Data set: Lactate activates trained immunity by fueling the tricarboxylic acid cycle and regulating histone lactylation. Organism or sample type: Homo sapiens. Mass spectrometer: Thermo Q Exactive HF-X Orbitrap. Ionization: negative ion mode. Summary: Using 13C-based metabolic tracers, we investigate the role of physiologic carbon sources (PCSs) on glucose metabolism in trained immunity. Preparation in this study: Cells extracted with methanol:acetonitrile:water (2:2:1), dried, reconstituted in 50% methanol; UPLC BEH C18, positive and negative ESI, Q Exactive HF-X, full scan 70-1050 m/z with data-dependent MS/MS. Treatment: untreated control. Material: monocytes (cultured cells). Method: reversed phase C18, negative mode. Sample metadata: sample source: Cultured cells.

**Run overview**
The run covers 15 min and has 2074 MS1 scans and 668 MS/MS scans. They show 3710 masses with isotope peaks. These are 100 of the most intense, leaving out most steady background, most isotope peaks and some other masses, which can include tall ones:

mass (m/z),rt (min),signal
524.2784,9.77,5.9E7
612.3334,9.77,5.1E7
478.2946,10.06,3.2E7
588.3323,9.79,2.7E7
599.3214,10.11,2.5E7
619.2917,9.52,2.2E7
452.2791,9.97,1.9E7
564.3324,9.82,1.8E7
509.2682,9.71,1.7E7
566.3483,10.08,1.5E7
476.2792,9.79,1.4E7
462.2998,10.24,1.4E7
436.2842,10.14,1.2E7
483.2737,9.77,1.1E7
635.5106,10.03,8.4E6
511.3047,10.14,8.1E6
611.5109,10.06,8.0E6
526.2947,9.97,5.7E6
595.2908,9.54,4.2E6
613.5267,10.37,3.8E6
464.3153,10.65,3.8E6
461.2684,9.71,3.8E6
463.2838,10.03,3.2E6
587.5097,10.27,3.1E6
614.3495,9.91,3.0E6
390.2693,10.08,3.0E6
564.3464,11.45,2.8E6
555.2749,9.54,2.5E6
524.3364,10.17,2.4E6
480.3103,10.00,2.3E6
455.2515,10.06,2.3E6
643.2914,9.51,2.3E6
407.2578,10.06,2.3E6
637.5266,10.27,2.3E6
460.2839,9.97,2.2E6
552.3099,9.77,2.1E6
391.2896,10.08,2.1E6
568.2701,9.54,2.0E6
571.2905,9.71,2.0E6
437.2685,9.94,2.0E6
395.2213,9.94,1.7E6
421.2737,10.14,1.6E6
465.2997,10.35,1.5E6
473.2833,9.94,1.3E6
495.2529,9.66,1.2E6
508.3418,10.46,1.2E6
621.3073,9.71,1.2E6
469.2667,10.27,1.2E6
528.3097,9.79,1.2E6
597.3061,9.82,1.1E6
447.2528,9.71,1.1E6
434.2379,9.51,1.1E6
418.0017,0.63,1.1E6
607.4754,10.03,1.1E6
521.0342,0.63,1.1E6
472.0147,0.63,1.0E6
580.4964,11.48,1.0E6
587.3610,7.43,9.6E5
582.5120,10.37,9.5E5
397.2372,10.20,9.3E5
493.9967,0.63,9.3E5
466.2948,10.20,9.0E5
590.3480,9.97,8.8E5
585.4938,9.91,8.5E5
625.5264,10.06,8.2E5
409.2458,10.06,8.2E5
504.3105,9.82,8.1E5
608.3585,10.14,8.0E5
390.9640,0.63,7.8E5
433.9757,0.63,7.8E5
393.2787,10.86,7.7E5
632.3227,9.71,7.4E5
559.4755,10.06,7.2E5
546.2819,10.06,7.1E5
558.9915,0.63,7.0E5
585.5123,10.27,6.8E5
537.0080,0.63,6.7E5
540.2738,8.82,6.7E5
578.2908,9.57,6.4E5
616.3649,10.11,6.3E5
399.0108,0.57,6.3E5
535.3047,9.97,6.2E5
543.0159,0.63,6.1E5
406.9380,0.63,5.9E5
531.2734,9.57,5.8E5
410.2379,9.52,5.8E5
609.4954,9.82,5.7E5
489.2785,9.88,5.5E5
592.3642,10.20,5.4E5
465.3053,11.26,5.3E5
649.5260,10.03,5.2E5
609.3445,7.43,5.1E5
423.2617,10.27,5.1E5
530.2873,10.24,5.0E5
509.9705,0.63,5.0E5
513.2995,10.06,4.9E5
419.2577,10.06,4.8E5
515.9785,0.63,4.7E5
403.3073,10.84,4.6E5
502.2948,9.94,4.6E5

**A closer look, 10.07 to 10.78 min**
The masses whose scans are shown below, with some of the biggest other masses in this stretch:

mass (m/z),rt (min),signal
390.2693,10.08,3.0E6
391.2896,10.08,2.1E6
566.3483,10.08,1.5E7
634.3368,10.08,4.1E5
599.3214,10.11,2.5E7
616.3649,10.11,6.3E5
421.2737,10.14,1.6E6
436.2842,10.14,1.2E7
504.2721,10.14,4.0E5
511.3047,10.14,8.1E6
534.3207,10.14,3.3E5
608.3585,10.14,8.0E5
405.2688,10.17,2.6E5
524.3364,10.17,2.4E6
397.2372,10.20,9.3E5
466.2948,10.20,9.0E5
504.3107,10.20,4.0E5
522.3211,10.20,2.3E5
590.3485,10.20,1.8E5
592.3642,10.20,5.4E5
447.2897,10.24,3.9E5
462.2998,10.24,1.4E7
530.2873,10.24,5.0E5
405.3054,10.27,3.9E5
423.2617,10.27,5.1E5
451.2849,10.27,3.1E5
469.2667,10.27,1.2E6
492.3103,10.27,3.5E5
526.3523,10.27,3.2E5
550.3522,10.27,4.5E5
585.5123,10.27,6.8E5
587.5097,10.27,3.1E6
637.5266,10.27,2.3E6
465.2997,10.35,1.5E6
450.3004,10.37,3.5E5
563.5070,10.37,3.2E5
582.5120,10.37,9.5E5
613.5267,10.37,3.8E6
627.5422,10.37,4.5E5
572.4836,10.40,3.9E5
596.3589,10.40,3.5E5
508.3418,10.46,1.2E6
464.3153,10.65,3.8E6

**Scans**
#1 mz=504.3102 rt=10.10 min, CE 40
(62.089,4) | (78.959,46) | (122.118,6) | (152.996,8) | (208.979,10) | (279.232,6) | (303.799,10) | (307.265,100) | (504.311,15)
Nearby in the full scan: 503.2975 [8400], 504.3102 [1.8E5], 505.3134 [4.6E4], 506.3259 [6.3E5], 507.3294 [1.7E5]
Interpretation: Probably LPE 20:2, C25H48NO7P, as [M-H]-. Confidence 0.72.
Peak formulas, by exact mass:
- 78.959 = O3P-
- 152.996 = C3H6O5P-
- 307.265 = C20H35O2-
- 504.311 = C25H47NO7P- (precursor)

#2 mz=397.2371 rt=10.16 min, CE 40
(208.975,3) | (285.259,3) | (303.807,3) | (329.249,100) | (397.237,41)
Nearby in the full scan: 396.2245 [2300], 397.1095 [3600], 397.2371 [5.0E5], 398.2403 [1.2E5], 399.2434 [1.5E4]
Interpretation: Tentatively the lipid FA 22:5 (C22H34O2, [M-H+HCOONa]-). Another ion of the same compound would help confirm this. Confidence 0.55.
Peak formulas, by exact mass:
- 329.249 = C22H33O2- loss of CHNaO2
- 397.237 = C23H34NaO4- (precursor)

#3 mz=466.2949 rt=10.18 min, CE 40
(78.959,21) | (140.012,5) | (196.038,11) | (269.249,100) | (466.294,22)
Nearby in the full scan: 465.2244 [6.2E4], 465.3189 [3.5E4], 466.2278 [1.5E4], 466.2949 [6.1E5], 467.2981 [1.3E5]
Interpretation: lysophosphatidylethanolamine; LPE 17:0; C22H46NO7P; [M-H]-.
Peak formulas, by exact mass:
- 78.959 = O3P-
- 140.012 = C2H7NO4P-
- 196.038 = C5H11NO5P-
- 269.249 = C17H33O2-
- 466.294 = C22H45NO7P- (precursor)

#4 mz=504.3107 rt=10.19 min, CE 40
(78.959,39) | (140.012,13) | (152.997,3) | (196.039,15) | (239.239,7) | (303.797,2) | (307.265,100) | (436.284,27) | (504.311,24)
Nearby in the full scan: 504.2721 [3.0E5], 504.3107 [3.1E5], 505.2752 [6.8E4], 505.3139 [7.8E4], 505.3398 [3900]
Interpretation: Lipid: LPE 20:2 (C25H48NO7P, [M-H]-). Double-bond position and branching are not determined.
Peak formulas, by exact mass:
- 78.959 = O3P-
- 140.012 = C2H7NO4P-
- 196.039 = C5H11NO5P-
- 239.239 = C16H31O-
- 307.265 = C20H35O2-
- 436.284 = C21H43NO6P- loss of C4H4O
- 504.311 = C25H47NO7P- (precursor)

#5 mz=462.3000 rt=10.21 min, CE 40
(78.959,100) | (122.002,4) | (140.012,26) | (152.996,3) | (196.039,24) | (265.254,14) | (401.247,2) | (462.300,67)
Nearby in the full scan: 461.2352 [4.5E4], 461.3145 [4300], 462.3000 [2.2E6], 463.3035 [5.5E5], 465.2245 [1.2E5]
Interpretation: The ion is C23H45NO6P-. Confidence 1.00. Likely class: Glycerophospholipids.
Peak formulas, by exact mass:
- 78.959 = O3P-
- 140.012 = C2H7NO4P-
- 196.039 = C5H11NO5P-
- 265.254 = C18H33O-
- 462.300 = C23H45NO6P- (precursor)

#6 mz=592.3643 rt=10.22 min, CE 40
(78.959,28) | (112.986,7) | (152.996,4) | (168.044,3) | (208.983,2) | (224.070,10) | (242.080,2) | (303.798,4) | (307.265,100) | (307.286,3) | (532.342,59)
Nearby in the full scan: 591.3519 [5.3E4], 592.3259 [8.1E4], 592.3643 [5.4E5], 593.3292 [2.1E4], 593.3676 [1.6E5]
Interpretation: Level 3: LPC 20:2 | C28H54NO7P | [M+HCOO]-.
Peak formulas, by exact mass:
- 78.959 = O3P-
- 152.996 = C3H6O5P-
- 224.070 = C7H15NO5P-
- 307.265 = C20H35O2-
- 532.342 = C27H51NO7P- loss of C2H4O2

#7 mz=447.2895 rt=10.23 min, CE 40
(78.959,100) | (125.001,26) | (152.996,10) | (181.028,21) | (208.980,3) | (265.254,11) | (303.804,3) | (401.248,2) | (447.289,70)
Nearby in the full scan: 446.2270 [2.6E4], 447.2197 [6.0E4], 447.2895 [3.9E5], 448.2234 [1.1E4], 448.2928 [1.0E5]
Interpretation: Ion C23H44O6P-, likely [M-H]- of C23H45O6P; structure open. Confidence 0.98. Likely class: Glycerophospholipids.
Possible structures for C23H45O6P [M-H]- (probability):
- CCCCCCCCC=CCCCCCCC=COCC(O)COP(=O)(O)OCC (in silico) (18%)
- other (82%)
Peak formulas, by exact mass:
- 78.959 = O3P-
- 125.001 = C2H6O4P-
- 152.996 = C3H6O5P-
- 181.028 = C5H10O5P-
- 265.254 = C18H33O-
- 447.289 = C23H44O6P- (precursor)

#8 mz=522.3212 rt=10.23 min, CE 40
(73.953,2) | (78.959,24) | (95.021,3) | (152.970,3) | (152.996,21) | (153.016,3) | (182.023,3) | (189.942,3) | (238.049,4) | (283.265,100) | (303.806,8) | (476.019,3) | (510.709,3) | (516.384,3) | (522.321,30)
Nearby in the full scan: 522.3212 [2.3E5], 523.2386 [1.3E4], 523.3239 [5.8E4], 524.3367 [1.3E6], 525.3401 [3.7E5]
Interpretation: Ion C25H49NO8P-, likely [M-H]- of C25H50NO8P; structure open. Confidence 0.96. Likely class: Glycerophospholipids.
Possible structures for C25H50NO8P [M-H]- (probability):
- CCCCCCCCCCCCCCCCCC(=O)OCC(O)COP(=O)(O)OCCNC(C)=O (49%)
- other (51%)
Peak formulas, by exact mass:
- 78.959 = O3P-
- 152.996 = C3H6O5P-
- 283.265 = C18H35O2-
- 522.321 = C25H49NO8P- (precursor)

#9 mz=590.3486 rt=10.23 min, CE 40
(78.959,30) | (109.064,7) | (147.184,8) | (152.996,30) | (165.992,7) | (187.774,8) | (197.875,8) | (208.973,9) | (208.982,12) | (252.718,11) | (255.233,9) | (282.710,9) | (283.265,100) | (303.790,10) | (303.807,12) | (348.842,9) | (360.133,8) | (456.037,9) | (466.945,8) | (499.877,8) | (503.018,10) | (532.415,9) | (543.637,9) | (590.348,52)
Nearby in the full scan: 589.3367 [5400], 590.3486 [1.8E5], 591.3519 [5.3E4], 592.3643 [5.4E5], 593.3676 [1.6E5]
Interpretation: Formula candidates: C29H53NO9P- 0.48. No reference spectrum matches.

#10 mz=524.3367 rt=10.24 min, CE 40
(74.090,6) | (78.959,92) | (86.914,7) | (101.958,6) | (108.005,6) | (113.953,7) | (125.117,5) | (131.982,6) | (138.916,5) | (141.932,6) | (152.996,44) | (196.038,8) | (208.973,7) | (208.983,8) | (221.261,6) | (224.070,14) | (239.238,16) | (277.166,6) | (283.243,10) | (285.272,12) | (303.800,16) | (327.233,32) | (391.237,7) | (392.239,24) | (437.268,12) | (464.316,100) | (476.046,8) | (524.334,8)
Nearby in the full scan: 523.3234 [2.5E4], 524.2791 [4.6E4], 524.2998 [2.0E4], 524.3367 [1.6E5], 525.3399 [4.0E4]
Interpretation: The ion is C25H51NO8P-. Confidence 0.99. Likely class: Glycerophospholipids.
Peak formulas, by exact mass:
- 78.959 = O3P-
- 152.996 = C3H6O5P-
- 196.038 = C5H11NO5P-
- 224.070 = C7H15NO5P-
- 239.238 = C16H31O-
- 283.243 = C21H31-
- 327.233 = C22H31O2-
- 392.239 = C22H35NO3P-
- 437.268 = C21H42O7P- loss of C4H9NO
- 464.316 = C23H47NO6P- loss of C2H4O2
- 524.334 = C25H51NO8P- (precursor)

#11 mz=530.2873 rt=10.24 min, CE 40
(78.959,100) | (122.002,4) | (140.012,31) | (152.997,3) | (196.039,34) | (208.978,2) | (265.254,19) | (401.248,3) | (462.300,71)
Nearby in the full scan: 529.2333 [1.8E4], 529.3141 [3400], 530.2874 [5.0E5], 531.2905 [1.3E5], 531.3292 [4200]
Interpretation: Probably LPE O-18:2, C23H46NO6P, as [M-H+HCOONa]-. Another ion of the same compound would help confirm this. Confidence 0.87.
Peak formulas, by exact mass:
- 78.959 = O3P-
- 265.254 = C18H33O-
- 462.300 = C23H45NO6P- loss of CHNaO2

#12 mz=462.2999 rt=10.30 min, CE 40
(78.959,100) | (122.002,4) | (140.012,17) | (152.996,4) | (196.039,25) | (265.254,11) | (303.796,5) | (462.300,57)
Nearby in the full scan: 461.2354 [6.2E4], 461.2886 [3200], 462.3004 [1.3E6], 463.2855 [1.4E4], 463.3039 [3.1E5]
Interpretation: Comes out with scan 11, and the two masses fit one molecule, C23H46NO6P, as [M-H+HCOONa]- there and [M-H]- here. So this ion is probably C23H45NO6P-.
Peak formulas, by exact mass:
- 78.959 = O3P-
- 140.012 = C2H7NO4P-
- 196.039 = C5H11NO5P-
- 265.254 = C18H33O-
- 462.300 = C23H45NO6P- (precursor)

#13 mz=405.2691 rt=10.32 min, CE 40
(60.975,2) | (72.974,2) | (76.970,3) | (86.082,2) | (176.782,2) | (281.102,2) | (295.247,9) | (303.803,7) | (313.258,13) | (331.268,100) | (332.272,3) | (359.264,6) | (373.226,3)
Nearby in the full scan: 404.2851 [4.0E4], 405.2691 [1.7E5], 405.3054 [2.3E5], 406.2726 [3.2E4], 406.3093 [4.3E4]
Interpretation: Precursor loses C2H2O3 to 331.268. Formula candidates: C21H41O5S- 0.56. Under C21H41O5S-: peaks explained: 359.264 C20H39O3S-, 331.268 C19H39O2S-, 313.258 C19H37OS-, 295.247 C19H35S-. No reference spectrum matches. The spectrum may be mixed.

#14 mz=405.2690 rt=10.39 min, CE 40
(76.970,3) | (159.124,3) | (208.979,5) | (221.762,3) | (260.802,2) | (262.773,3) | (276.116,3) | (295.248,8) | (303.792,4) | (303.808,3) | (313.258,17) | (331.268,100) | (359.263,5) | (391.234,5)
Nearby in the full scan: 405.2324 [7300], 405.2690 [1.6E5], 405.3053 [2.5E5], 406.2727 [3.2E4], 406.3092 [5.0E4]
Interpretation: Precursor loses C2H2O3 to 331.268. Formula candidates: C21H41O5S- 0.62. Under C21H41O5S-: peaks explained: 359.263 C20H39O3S-, 331.268 C19H39O2S-, 313.258 C19H37OS-, 295.248 C19H35S-. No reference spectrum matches. The spectrum may be mixed.

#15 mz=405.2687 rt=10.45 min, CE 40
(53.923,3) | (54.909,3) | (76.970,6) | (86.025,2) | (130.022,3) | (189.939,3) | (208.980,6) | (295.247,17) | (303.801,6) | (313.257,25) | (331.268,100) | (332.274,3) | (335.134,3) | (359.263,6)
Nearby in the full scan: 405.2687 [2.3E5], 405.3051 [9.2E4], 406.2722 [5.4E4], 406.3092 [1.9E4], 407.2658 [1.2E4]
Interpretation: Precursor loses C2H2O3 to 331.268. Formula candidates: C21H41O5S- 0.69. Under C21H41O5S-: assigned product ions: 359.263 C20H39O3S-, 331.268 C19H39O2S-, 313.257 C19H37OS-, 295.247 C19H35S-, 76.970 CHO2S-. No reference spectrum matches.

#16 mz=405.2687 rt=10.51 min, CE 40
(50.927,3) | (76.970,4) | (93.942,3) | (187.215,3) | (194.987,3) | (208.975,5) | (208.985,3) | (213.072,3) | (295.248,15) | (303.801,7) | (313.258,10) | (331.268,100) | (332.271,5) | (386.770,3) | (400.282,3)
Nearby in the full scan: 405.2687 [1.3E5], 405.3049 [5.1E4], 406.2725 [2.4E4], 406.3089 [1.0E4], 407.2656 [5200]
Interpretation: Precursor loses C2H2O3 to 331.268. Formula candidates: C21H41O5S- 0.47. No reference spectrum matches.

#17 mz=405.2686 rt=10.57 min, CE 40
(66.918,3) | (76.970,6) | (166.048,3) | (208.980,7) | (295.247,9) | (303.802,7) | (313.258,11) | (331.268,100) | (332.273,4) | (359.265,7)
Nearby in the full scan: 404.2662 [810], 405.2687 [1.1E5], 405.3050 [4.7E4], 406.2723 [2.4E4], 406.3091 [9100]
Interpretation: Precursor loses C2H2O3 to 331.268. Formula candidates: C21H41O5S- 0.69. Under C21H41O5S-: assigned product ions: 359.265 C20H39O3S-, 331.268 C19H39O2S-, 313.258 C19H37OS-, 295.247 C19H35S-, 76.970 CHO2S-. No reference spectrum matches.

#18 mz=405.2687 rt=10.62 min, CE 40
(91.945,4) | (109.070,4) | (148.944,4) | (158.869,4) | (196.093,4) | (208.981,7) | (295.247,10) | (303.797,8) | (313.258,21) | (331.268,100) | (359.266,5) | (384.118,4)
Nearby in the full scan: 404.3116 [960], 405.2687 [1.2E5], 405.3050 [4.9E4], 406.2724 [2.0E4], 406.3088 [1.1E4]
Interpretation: Precursor loses C2H2O3 to 331.268. Formula candidates: C21H41O5S- 0.45. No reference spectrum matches.

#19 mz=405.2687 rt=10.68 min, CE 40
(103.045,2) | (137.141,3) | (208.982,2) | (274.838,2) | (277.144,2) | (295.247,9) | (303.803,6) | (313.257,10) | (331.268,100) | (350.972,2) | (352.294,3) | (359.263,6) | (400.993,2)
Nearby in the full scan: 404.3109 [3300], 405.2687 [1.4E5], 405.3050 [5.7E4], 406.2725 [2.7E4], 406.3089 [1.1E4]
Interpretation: Precursor loses C2H2O3 to 331.268. Formula candidates: C21H41O5S- 0.57. Under C21H41O5S-: assigned ions: 359.263 C20H39O3S-, 331.268 C19H39O2S-, 313.257 C19H37OS-, 295.247 C19H35S-. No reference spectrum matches.

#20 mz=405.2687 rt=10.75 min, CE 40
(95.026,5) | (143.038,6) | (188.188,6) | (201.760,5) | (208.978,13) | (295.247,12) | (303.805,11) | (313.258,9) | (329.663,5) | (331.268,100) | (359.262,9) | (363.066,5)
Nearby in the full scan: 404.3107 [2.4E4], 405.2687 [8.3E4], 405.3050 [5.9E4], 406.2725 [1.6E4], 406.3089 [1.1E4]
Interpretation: Precursor loses C2H2O3 to 331.268. Formula candidates: C21H41O5S- 0.47. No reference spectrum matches.

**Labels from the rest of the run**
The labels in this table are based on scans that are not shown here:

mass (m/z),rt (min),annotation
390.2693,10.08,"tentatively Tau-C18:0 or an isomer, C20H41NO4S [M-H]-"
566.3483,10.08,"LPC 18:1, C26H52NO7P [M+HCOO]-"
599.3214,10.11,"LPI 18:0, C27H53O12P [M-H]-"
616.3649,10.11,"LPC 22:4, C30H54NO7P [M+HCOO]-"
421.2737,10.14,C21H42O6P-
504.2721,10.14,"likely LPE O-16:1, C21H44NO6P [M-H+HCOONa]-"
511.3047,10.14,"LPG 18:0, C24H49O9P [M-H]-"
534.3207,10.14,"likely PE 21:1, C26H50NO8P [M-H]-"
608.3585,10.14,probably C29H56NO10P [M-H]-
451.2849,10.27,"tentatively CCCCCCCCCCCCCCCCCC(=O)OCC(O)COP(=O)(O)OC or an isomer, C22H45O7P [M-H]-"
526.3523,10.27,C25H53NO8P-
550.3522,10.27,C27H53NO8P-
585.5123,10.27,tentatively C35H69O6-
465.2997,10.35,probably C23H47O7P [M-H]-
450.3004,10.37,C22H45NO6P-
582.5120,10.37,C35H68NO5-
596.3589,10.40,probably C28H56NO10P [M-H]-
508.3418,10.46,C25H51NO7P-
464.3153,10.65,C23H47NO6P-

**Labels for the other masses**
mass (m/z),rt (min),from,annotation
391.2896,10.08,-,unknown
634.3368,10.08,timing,probably [M+HCOO+HCOONa]- of the molecule that gives 566.3483 (LPC 18:1)
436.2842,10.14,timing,probably [M-H]- of the molecule that gives 504.2721 (likely LPE O-16:1)
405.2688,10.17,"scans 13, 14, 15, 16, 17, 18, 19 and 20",unknown
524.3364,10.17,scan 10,C25H51NO8P-
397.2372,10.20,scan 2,"tentatively FA 22:5, C22H34O2 [M-H+HCOONa]-"
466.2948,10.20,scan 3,"LPE 17:0, C22H46NO7P [M-H]-"
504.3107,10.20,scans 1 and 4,"likely LPE 20:2, C25H48NO7P [M-H]-"
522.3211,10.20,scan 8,probably C25H50NO8P [M-H]-
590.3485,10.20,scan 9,unknown
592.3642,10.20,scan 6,"LPC 20:2, C28H54NO7P [M+HCOO]-"
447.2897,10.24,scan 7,probably C23H45O6P [M-H]-
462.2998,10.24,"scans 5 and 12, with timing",probably [M-H]- of the molecule that gives 530.2873 (likely LPE O-18:2)
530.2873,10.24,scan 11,"likely LPE O-18:2, C23H46NO6P [M-H+HCOONa]-"
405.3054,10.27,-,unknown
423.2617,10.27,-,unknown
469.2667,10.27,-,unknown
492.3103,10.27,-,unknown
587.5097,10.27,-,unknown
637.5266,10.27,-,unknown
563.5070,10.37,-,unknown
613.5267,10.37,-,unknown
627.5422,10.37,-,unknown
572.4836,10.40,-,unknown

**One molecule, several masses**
- At 10.08 min, 2 masses probably come from one molecule, LPC 18:1 (C26H52NO7P): 566.3483 [M+HCOO]- and 634.3368 [M+HCOO+HCOONa]-.
- At 10.14 min, 2 masses probably come from one molecule, likely LPE O-16:1 (C21H44NO6P): 504.2721 [M-H+HCOONa]- and 436.2842 [M-H]-.
- At 10.24 min, 2 masses probably come from one molecule, likely LPE O-18:2 (C23H46NO6P): 530.2873 [M-H+HCOONa]- and 462.2998 [M-H]-.